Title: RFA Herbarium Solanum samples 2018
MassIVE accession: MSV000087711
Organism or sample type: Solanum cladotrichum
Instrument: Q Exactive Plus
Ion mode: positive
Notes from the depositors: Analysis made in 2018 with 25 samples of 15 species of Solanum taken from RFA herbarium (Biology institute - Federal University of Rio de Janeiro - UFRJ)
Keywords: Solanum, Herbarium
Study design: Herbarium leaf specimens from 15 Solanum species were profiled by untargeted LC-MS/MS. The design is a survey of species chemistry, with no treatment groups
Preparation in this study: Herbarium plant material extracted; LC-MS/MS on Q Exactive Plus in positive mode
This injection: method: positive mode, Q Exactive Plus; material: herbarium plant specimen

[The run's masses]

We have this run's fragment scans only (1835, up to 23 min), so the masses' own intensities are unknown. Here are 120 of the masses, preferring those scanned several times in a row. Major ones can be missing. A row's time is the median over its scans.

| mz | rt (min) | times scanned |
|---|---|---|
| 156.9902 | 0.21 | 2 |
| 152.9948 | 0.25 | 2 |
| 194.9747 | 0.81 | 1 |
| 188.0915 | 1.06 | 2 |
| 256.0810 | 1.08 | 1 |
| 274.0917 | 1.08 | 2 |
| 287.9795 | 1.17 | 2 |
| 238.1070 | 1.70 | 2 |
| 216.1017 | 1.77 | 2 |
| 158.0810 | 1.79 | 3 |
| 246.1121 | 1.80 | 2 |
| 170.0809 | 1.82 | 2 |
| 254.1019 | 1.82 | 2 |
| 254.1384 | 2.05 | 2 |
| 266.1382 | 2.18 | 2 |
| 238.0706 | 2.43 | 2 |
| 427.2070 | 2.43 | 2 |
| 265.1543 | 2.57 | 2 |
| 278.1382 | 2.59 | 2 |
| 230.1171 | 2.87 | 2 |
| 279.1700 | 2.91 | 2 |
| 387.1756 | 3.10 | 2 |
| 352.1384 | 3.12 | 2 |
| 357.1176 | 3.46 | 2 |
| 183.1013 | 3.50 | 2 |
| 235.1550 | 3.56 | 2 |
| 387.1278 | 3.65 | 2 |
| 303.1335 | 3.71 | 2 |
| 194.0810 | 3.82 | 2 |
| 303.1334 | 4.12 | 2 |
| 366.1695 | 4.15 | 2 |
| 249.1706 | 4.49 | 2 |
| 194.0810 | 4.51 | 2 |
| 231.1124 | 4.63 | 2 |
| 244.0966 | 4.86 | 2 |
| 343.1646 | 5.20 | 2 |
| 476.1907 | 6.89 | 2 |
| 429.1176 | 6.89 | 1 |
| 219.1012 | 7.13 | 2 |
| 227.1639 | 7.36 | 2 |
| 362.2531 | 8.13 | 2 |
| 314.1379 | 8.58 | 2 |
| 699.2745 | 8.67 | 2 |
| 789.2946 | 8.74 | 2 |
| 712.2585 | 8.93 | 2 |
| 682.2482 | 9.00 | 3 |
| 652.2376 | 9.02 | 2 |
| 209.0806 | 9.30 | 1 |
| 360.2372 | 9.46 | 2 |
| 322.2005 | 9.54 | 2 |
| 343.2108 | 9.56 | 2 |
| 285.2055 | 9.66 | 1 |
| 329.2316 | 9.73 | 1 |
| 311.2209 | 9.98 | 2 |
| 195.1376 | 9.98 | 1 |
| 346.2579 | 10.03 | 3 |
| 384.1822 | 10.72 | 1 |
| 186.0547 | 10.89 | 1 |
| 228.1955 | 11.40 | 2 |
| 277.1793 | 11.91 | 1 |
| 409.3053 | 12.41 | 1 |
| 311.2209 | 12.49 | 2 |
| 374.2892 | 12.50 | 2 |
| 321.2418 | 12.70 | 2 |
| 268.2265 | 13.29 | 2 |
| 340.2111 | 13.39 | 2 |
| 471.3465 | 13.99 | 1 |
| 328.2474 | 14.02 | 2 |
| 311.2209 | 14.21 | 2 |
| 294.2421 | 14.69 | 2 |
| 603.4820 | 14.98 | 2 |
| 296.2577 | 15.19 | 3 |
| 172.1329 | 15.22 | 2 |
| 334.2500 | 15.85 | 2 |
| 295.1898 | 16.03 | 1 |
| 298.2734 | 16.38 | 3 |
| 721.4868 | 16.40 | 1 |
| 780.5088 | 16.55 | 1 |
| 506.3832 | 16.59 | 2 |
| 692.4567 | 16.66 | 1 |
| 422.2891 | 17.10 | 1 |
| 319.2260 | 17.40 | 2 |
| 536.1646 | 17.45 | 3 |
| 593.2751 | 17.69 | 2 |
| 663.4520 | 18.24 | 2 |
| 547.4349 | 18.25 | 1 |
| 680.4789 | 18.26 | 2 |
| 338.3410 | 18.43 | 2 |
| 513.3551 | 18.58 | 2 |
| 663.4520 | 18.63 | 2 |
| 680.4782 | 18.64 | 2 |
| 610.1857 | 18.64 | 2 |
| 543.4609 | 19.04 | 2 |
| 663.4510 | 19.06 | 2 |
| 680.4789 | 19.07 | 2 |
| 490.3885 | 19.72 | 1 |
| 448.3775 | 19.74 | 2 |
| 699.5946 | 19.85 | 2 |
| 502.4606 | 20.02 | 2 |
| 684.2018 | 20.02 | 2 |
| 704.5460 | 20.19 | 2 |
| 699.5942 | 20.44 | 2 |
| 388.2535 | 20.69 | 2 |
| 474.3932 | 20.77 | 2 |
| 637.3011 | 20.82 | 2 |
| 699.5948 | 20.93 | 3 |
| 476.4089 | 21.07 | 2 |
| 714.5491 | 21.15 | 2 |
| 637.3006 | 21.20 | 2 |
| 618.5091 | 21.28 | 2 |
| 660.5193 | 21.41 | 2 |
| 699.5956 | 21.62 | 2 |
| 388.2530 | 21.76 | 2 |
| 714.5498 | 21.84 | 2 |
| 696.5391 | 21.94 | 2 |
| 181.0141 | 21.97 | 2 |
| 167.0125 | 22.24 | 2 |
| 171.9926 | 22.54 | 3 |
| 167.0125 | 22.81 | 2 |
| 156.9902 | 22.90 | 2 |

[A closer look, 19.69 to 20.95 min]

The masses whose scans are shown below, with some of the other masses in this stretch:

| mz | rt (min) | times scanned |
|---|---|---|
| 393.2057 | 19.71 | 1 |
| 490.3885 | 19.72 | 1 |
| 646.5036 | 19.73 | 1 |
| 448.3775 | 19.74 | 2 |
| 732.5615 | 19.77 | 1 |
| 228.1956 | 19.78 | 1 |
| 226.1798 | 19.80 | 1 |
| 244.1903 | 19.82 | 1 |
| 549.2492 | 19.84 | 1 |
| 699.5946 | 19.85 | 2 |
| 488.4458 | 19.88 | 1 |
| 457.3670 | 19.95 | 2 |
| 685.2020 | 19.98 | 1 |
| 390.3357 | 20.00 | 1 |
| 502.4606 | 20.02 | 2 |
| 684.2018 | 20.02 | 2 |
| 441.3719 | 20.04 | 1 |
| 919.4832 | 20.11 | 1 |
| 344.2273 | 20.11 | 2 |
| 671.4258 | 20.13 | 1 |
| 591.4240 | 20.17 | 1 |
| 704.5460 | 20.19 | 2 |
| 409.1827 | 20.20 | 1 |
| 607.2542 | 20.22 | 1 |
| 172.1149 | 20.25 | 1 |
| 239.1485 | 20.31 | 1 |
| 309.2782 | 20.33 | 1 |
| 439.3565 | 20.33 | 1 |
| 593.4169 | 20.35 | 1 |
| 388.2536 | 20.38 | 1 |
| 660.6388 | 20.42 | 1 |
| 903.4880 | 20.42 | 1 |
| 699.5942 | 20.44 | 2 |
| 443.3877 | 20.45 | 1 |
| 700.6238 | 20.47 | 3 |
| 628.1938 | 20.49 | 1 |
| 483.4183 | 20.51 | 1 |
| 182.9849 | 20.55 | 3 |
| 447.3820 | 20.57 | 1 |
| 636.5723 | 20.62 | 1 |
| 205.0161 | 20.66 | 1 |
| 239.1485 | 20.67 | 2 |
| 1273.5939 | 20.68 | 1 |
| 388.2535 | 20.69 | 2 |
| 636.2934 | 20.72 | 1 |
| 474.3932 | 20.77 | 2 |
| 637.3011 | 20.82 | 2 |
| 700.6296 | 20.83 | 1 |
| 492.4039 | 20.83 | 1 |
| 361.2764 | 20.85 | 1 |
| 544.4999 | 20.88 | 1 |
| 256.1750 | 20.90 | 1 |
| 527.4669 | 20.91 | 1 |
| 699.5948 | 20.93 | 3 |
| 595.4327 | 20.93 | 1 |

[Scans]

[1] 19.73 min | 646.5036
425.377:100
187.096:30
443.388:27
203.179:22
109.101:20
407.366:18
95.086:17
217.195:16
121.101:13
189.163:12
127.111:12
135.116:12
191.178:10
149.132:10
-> Candidate ion formulas, none certain: C39H68NO6+, score 0.86. Top candidate: [M+NH4]+ of C39H64O6. Under C39H68NO6+: assigned ions: 443.388 C30H51O2+, 425.377 C30H49O+, 407.366 C30H47+, 217.195 C16H25+, 203.179 C15H23+, 191.178 C14H23+, 189.163 C14H21+, 187.096 C9H15O4+, 149.132 C11H17+, 135.116 C10H15+, 127.111 C8H15O+, 121.101 C9H13+, 109.101 C8H13+, 95.086 C7H11+. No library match.

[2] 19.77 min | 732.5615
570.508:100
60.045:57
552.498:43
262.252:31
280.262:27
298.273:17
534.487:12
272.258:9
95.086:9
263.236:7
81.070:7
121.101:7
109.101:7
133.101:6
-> Likely formula C40H77NO10 ([M+H]+, ion C40H78NO10+).
Annotated peaks: 60.045 C2H6NO+; 81.070 C6H9+; 95.086 C7H11+; 109.101 C8H13+; 121.101 C9H13+; 133.101 C10H13+; 262.252 C18H32N+; 263.236 C18H31O+; 272.258 C16H34NO2+; 280.262 C18H34NO+; 298.273 C18H36NO2+; 534.487 C34H64NO3+; 552.498 C34H66NO4+; 570.508 C34H68NO5+

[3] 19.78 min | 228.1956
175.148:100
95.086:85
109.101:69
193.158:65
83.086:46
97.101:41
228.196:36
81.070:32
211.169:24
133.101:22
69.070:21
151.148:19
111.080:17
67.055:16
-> The ion is C13H26NO2+.
Annotated peaks: 67.055 C5H7+; 69.070 C5H9+; 81.070 C6H9+; 83.086 C6H11+; 95.086 C7H11+; 97.101 C7H13+; 109.101 C8H13+; 111.080 C7H11O+; 133.101 C10H13+; 151.148 C11H19+ loss of C2H7NO2; 175.148 C13H19+ loss of 2 H2O + NH3; 193.158 C13H21O+ loss of H2O + NH3; 211.169 C13H23O2+ loss of NH3; 228.196 C13H26NO2+ precursor

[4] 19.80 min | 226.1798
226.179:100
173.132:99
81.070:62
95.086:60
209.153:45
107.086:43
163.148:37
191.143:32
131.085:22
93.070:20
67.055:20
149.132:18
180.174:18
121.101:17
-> The ion is C13H24NO2+.
Annotated peaks: 67.055 C5H7+; 81.070 C6H9+; 93.070 C7H9+; 95.086 C7H11+; 107.086 C8H11+; 121.101 C9H13+; 131.085 C10H11+; 149.132 C11H17+ loss of C2H7NO2; 163.148 C12H19+ loss of CH5NO2; 173.132 C13H17+ loss of 2 H2O + NH3; 180.174 C12H22N+ loss of CH2O2; 191.143 C13H19O+ loss of H2O + NH3; 209.153 C13H21O2+ loss of NH3; 226.179 C13H24NO2+ precursor

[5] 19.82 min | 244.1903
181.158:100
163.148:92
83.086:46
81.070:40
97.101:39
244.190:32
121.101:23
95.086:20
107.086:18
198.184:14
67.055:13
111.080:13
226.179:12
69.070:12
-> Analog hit: Brassylic acid | O=C(O)CCCCCCCCCCCC(=O)O | [M+H]+ | delta -0.9840 | +HN -O. 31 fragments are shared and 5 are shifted. Likely C13H25NO3, observed as [M+H]+. Suggests O replaced by NH (such as acid to amide). Treat the relationship as a lead only.
Annotated peaks: 67.055 C5H7+; 69.070 C5H9+; 81.070 C6H9+; 83.086 C6H11+; 95.086 C7H11+; 97.101 C7H13+; 107.086 C8H11+; 111.080 C7H11O+; 121.101 C9H13+; 163.148 C12H19+; 181.158 C12H21O+ loss of CH5NO2; 198.184 C12H24NO+ loss of CH2O2; 226.179 C13H24NO2+ loss of H2O; 244.190 C13H26NO3+ precursor

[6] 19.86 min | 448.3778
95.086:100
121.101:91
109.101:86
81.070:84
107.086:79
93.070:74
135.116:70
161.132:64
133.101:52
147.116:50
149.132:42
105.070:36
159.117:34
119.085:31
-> Likely formula C28H46O3 ([M+NH4]+, ion C28H50NO3+).
Annotated peaks: 81.070 C6H9+; 93.070 C7H9+; 95.086 C7H11+; 105.070 C8H9+; 107.086 C8H11+; 109.101 C8H13+; 119.085 C9H11+; 121.101 C9H13+; 133.101 C10H13+; 135.116 C10H15+; 147.116 C11H15+; 149.132 C11H17+; 159.117 C12H15+; 161.132 C12H17+

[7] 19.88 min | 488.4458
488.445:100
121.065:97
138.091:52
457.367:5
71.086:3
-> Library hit: N-Tetracosanoyltyramine; C32H57NO2; [M+H]+; c1cc(CCNC(=O)CCCCCCCCCCCCCCCCCCCCCCC)ccc1O. Branching and double-bond position are not determined by this spectrum.
Annotated peaks: 71.086 C5H11+; 121.065 C8H9O+; 138.091 C8H12NO+; 488.445 C32H58NO2+ precursor

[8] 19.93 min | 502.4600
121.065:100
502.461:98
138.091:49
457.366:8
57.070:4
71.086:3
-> N-[2-(4-hydroxyphenyl)ethyl]pentacosanamide, C33H59NO2, [M+H]+, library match (level 2). SMILES CCCCCCCCCCCCCCCCCCCCCCCCC(=O)NCCc1ccc(O)cc1 Chain, branch and double-bond positions are not determined.
Annotated peaks: 57.070 C4H9+; 71.086 C5H11+; 121.065 C8H9O+; 138.091 C8H12NO+; 502.461 C33H60NO2+ precursor

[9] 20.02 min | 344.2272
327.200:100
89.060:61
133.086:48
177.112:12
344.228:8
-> C14H30O8, seen as [M+NH4]+; assigned to heptaethylene glycol, OCCOCCOCCOCCOCCOCCOCCO.
Annotated peaks: 89.060 C4H9O2+ from *CCOCCO; 133.086 C6H13O3+ from *CCOCCOCCO; 177.112 C8H17O4+ from *CCOCCOCCOCCO; 327.200 C14H31O8+ loss of NH3; 344.228 C14H34NO8+ precursor
Chance of each structure for C14H30O8 [M+NH4]+: heptaethylene glycol, OCCOCCOCCOCCOCCOCCOCCO, p=0.94; other, p=0.06

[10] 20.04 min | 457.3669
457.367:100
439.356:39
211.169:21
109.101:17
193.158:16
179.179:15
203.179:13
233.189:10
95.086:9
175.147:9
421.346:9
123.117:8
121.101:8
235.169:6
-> The ion is C30H49O3+.
Annotated peaks: 95.086 C7H11+; 109.101 C8H13+; 121.101 C9H13+; 123.117 C9H15+; 175.147 C13H19+; 179.179 C13H23+; 193.158 C13H21O+; 203.179 C15H23+; 211.169 C13H23O2+; 233.189 C16H25O+; 235.169 C15H23O2+; 421.346 C30H45O+ loss of 2 H2O; 439.356 C30H47O2+ loss of H2O; 457.367 C30H49O3+ precursor

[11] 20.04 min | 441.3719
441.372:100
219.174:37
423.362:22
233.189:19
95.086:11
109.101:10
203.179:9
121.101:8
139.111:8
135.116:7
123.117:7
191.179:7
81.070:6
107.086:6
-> Likely formula C30H48O2 ([M+H]+, ion C30H49O2+).
Annotated peaks: 81.070 C6H9+; 95.086 C7H11+; 107.086 C8H11+; 109.101 C8H13+; 121.101 C9H13+; 123.117 C9H15+; 135.116 C10H15+; 139.111 C9H15O+; 191.179 C14H23+; 203.179 C15H23+; 219.174 C15H23O+; 233.189 C16H25O+; 423.362 C30H47O+ loss of H2O; 441.372 C30H49O2+ precursor

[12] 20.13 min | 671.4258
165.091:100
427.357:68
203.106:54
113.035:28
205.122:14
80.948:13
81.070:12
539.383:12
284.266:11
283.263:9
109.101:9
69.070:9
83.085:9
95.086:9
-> Mass differences fit C5H8O4 to 539.383. Low-mass fragments fit 165.091 C10H13O2+, 113.035 C4H5N2O2+, 109.101 C8H13+, 95.086 C7H11+, 83.085 C6H11+, 81.070 C6H9+. Candidate ion formulas, none certain: C38H59N2O8+, score 0.09. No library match.

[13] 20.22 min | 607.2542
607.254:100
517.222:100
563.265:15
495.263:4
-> Likely formula C35H34N4O6 ([M+H]+, ion C35H35N4O6+).
Annotated peaks: 495.263 C32H35N2O3+; 517.222 C32H29N4O3+ loss of C3H6O3; 563.265 C34H35N4O4+ loss of CO2; 607.254 C35H35N4O6+ precursor

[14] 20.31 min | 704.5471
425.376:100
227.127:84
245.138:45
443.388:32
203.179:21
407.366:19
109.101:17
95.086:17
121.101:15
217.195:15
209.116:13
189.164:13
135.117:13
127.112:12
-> Low-mass fragments fit 135.117 C10H15+, 127.112 C8H15O+, 121.101 C9H13+, 109.101 C8H13+, 95.086 C7H11+. No formula scored well. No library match.

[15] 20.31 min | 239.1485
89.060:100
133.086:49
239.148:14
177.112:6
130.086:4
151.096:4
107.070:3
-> [M+H]+ of C10H22O6, probably pentaethylene glycol, OCCOCCOCCOCCOCCO. Class: Organooxygen compounds.
Annotated peaks: 89.060 C4H9O2+ from *CCOCCO; 133.086 C6H13O3+ from *CCOCCOCCO; 151.096 C6H15O4+ from *OCCOCCOCCO; 177.112 C8H17O4+ from *CCOCCOCCOCCO; 239.148 C10H23O6+ precursor
Chance of each structure for C10H22O6 [M+H]+: pentaethylene glycol, OCCOCCOCCOCCOCCO, p=0.90; other, p=0.10

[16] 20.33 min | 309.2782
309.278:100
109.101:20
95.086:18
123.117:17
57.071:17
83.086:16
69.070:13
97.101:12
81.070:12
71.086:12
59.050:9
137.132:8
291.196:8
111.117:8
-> The ion is C20H37O2+.
Annotated peaks: 57.071 C4H9+; 59.050 C3H7O+; 69.070 C5H9+; 71.086 C5H11+; 81.070 C6H9+; 83.086 C6H11+; 95.086 C7H11+; 97.101 C7H13+; 109.101 C8H13+; 111.117 C8H15+; 123.117 C9H15+; 137.132 C10H17+; 309.278 C20H37O2+ precursor

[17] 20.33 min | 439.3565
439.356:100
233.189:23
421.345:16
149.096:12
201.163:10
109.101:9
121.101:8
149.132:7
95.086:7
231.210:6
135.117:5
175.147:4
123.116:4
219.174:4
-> The ion is C30H47O2+.
Annotated peaks: 95.086 C7H11+; 109.101 C8H13+; 121.101 C9H13+; 123.116 C9H15+; 135.117 C10H15+; 149.096 C10H13O+; 149.132 C11H17+; 175.147 C13H19+; 201.163 C15H21+; 219.174 C15H23O+; 231.210 C17H27+; 233.189 C16H25O+; 421.345 C30H45O+ loss of H2O; 439.356 C30H47O2+ precursor

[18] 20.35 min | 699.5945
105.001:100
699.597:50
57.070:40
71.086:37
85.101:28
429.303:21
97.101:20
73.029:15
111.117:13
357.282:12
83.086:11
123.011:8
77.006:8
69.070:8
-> Likely formula C42H82O5S ([M+H]+, ion C42H83O5S+).
Annotated peaks: 57.070 C4H9+; 69.070 C5H9+; 71.086 C5H11+; 73.029 C3H5O2+; 77.006 C2H5OS+; 83.086 C6H11+; 85.101 C6H13+; 97.101 C7H13+; 105.001 C3H5O2S+; 111.117 C8H15+; 123.011 C3H7O3S+; 357.282 C21H41O2S+; 429.303 C24H45O4S+; 699.597 C42H83O5S+ precursor
Chance of each structure for C42H82O5S [M+H]+: octadecyl 3-(3-octadecoxy-3-oxopropyl)sulfinylpropanoate, CCCCCCCCCCCCCCCCCCOC(=O)CCS(=O)CCC(=O)OCCCCCCCCCCCCCCCCCC, p=0.26; other, p=0.74

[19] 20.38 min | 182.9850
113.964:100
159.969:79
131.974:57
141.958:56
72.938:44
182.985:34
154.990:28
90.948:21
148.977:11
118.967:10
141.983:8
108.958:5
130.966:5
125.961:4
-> Likely inorganic or metal-containing ion.

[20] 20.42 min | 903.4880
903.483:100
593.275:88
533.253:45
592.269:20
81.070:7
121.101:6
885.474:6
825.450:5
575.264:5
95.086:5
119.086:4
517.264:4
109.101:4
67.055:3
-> Low-mass fragments fit 121.101 C9H13+, 95.086 C7H11+, 81.070 C6H9+. No formula scored well. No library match.

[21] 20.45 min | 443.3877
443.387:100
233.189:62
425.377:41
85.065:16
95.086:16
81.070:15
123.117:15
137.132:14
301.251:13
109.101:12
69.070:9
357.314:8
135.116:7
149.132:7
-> The ion is C30H51O2+.
Annotated peaks: 69.070 C5H9+; 81.070 C6H9+; 85.065 C5H9O+; 95.086 C7H11+; 109.101 C8H13+; 123.117 C9H15+; 135.116 C10H15+; 137.132 C10H17+; 149.132 C11H17+; 233.189 C16H25O+; 301.251 C21H33O+; 357.314 C25H41O+ loss of C5H10O; 425.377 C30H49O+ loss of H2O; 443.387 C30H51O2+ precursor

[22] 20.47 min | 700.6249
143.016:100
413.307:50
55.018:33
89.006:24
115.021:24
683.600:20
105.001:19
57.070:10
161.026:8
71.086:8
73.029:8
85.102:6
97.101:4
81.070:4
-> Ion formula probably C42H86NO4S+.
Annotated peaks: 55.018 C3H3O+; 57.070 C4H9+; 71.086 C5H11+; 73.029 C3H5O2+; 85.102 C6H13+; 89.006 C3H5OS+; 97.101 C7H13+; 105.001 C3H5O2S+; 115.021 C5H7OS+; 143.016 C6H7O2S+; 161.026 C6H9O3S+; 683.600 C42H83O4S+ loss of NH3

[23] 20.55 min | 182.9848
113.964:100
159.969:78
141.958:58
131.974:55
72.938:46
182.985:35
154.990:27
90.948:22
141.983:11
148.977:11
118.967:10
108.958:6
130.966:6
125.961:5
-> Likely inorganic or metal-containing ion.

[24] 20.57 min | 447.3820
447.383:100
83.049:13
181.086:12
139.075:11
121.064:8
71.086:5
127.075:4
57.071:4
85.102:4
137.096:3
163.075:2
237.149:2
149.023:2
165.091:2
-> The ion is C29H51O3+.
Annotated peaks: 57.071 C4H9+; 71.086 C5H11+; 83.049 C5H7O+; 85.102 C6H13+; 121.064 C8H9O+; 127.075 C7H11O2+; 137.096 C9H13O+; 139.075 C8H11O2+; 163.075 C10H11O2+; 165.091 C10H13O2+; 181.086 C10H13O3+; 237.149 C14H21O3+; 447.383 C29H51O3+ precursor

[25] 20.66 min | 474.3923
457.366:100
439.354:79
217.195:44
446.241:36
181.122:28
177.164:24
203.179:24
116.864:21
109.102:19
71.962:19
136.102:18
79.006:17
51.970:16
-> Ion formula probably C30H52NO3+.
Annotated peaks: 79.006 C4HNO+•; 109.102 C8H13+; 177.164 C13H21+; 181.122 C11H17O2+; 203.179 C15H23+; 217.195 C16H25+; 457.366 C30H49O3+ loss of NH3

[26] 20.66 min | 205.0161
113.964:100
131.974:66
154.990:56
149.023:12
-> Reads as iron adduct ion (FeC7H9N4+).

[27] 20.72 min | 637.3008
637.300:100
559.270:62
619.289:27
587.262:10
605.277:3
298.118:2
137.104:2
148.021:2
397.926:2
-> Likely formula C37H40N4O6 ([M+H]+, ion C37H41N4O6+).
Annotated peaks: 559.270 C35H35N4O3+ loss of C2H6O3; 605.277 C36H37N4O5+ loss of CH4O; 619.289 C37H39N4O5+ loss of H2O; 637.300 C37H41N4O6+ precursor

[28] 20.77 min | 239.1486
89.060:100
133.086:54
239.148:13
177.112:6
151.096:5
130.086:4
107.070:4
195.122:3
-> [M+H]+ of C10H22O6, probably pentaethylene glycol, OCCOCCOCCOCCOCCO.
Annotated peaks: 89.060 C4H9O2+ from *CCOCCO; 133.086 C6H13O3+ from *CCOCCOCCO; 151.096 C6H15O4+ from *OCCOCCOCCO; 177.112 C8H17O4+ from *CCOCCOCCOCCO; 239.148 C10H23O6+ precursor
Chance of each structure for C10H22O6 [M+H]+: pentaethylene glycol, OCCOCCOCCOCCOCCO, p=0.90; other, p=0.10

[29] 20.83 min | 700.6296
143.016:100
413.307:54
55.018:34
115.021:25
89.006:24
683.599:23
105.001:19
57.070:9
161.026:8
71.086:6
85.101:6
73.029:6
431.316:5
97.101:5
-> Low-mass fragments fit 85.101 C6H13+, 73.029 C3H5O2+, 71.086 C5H11+. No formula scored well. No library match.

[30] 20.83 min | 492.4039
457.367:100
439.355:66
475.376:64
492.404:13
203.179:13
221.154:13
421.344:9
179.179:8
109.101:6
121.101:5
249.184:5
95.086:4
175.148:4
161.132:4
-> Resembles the [M+NH4]+ spectrum of cholestan-6-oxo-3,5-diol (LMST01010126) (CC(C)CCCC(C)C1CCC2C3CC(=O)C4(O)CC(O)CCC4(C)C3CCC12C, m/z 436.3785); the precursor differs by +C3H4O. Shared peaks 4, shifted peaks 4. Formula C30H50O4, [M+NH4]+. The formula is firmer than the structure.
Annotated peaks: 95.086 C7H11+; 109.101 C8H13+; 439.355 C30H47O2+ loss of 2 H2O + NH3; 457.367 C30H49O3+ loss of H2O + NH3; 475.376 C30H51O4+ loss of NH3; 492.404 C30H54NO4+ precursor

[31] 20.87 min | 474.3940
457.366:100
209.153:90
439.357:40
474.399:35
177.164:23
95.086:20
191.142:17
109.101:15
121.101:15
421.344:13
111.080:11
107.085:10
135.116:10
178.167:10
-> Ion formula probably C30H52NO3+.
Annotated peaks: 95.086 C7H11+; 107.085 C8H11+; 109.101 C8H13+; 111.080 C7H11O+; 121.101 C9H13+; 135.116 C10H15+; 177.164 C13H21+; 191.142 C13H19O+; 209.153 C13H21O2+; 439.357 C30H47O2+ loss of H2O + NH3; 457.366 C30H49O3+ loss of NH3; 474.399 C30H52NO3+ precursor

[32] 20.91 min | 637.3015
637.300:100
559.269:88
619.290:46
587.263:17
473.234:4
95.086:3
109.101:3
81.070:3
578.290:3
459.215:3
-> Likely formula C37H40N4O6 ([M+H]+, ion C37H41N4O6+). Class: Tetrapyrroles and derivatives.
Annotated peaks: 559.269 C35H35N4O3+ loss of C2H6O3; 587.263 C36H35N4O4+; 619.290 C37H39N4O5+ loss of H2O; 637.300 C37H41N4O6+ precursor

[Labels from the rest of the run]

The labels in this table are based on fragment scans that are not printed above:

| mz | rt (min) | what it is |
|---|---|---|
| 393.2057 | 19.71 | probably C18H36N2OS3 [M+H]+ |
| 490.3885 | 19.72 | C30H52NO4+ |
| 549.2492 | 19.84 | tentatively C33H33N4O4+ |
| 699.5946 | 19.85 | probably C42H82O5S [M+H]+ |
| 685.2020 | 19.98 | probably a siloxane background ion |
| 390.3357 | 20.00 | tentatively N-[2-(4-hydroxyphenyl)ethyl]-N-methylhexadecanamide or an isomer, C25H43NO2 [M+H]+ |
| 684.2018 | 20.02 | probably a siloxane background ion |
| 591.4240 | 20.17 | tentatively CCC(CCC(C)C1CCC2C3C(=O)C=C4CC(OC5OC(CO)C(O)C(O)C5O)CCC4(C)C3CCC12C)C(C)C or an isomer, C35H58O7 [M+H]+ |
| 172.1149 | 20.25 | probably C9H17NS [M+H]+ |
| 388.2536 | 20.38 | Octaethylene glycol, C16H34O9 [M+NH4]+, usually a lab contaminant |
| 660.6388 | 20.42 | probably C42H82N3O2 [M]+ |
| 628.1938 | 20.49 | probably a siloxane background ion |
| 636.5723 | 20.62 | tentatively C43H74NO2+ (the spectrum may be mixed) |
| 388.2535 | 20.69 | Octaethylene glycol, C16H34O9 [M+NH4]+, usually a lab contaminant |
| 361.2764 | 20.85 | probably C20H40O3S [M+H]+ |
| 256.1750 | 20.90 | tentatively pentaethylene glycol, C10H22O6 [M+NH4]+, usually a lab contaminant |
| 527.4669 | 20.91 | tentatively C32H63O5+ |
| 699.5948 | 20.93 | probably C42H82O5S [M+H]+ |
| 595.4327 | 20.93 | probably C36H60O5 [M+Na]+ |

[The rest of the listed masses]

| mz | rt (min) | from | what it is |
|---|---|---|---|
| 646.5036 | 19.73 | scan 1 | unknown |
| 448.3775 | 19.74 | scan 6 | probably C28H46O3 [M+NH4]+ |
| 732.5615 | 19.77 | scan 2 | probably C40H77NO10 [M+H]+ |
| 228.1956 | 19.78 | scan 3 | C13H26NO2+ |
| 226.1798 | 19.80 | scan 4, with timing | probably [M+H-H2O]+ of the molecule that gives 244.1903 (C13H25NO3) |
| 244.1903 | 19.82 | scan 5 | probably C13H25NO3 [M+H]+ |
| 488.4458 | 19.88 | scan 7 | putatively N-Tetracosanoyltyramine or an isomer, C32H57NO2 [M+H]+ |
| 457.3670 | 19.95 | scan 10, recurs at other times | C30H49O3+ (perhaps background, or a peak's tail) |
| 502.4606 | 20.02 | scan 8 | putatively N-[2-(4-hydroxyphenyl)ethyl]pentacosanamide or an isomer, C33H59NO2 [M+H]+ |
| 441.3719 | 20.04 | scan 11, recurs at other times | probably C30H48O2 [M+H]+ (perhaps background, or a peak's tail) |
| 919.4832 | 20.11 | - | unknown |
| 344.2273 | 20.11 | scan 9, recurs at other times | heptaethylene glycol, C14H30O8 [M+NH4]+, usually a lab contaminant (perhaps background, or a peak's tail) |
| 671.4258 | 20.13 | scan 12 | unknown |
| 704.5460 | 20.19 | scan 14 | unknown |
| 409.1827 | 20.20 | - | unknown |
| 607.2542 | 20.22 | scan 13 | probably C35H34N4O6 [M+H]+ |
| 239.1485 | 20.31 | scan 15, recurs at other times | likely pentaethylene glycol, C10H22O6 [M+H]+, usually a lab contaminant (perhaps background, or a peak's tail) |
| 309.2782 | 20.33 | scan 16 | C20H37O2+ |
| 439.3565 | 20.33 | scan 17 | C30H47O2+ |
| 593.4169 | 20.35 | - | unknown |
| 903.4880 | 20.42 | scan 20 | unknown |
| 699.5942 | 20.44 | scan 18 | probably C42H82O5S [M+H]+ |
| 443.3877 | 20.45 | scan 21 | C30H51O2+ |
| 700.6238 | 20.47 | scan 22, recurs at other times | tentatively C42H86NO4S+ (perhaps background, or a peak's tail) |
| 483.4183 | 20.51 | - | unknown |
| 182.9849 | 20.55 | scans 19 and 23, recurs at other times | probably an inorganic or metal-containing ion (perhaps background, or a peak's tail) |
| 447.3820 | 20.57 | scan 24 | C29H51O3+ |
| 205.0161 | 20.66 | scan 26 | probably an iron adduct ion |
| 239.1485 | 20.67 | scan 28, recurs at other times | likely pentaethylene glycol, C10H22O6 [M+H]+, usually a lab contaminant (perhaps background, or a peak's tail) |
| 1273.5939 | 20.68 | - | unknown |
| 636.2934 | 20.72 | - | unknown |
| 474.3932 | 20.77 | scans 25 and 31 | tentatively C30H52NO3+ |
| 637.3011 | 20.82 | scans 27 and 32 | probably C37H40N4O6 [M+H]+ |
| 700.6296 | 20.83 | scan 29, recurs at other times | unknown (perhaps background, or a peak's tail) |
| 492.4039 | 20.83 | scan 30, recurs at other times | probably C30H50O4 [M+NH4]+ (perhaps background, or a peak's tail) |
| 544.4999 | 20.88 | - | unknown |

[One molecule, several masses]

- At 19.82 min, 2 masses probably come from one molecule, C13H25NO3: 244.1903 [M+H]+ and 226.1798 [M+H-H2O]+.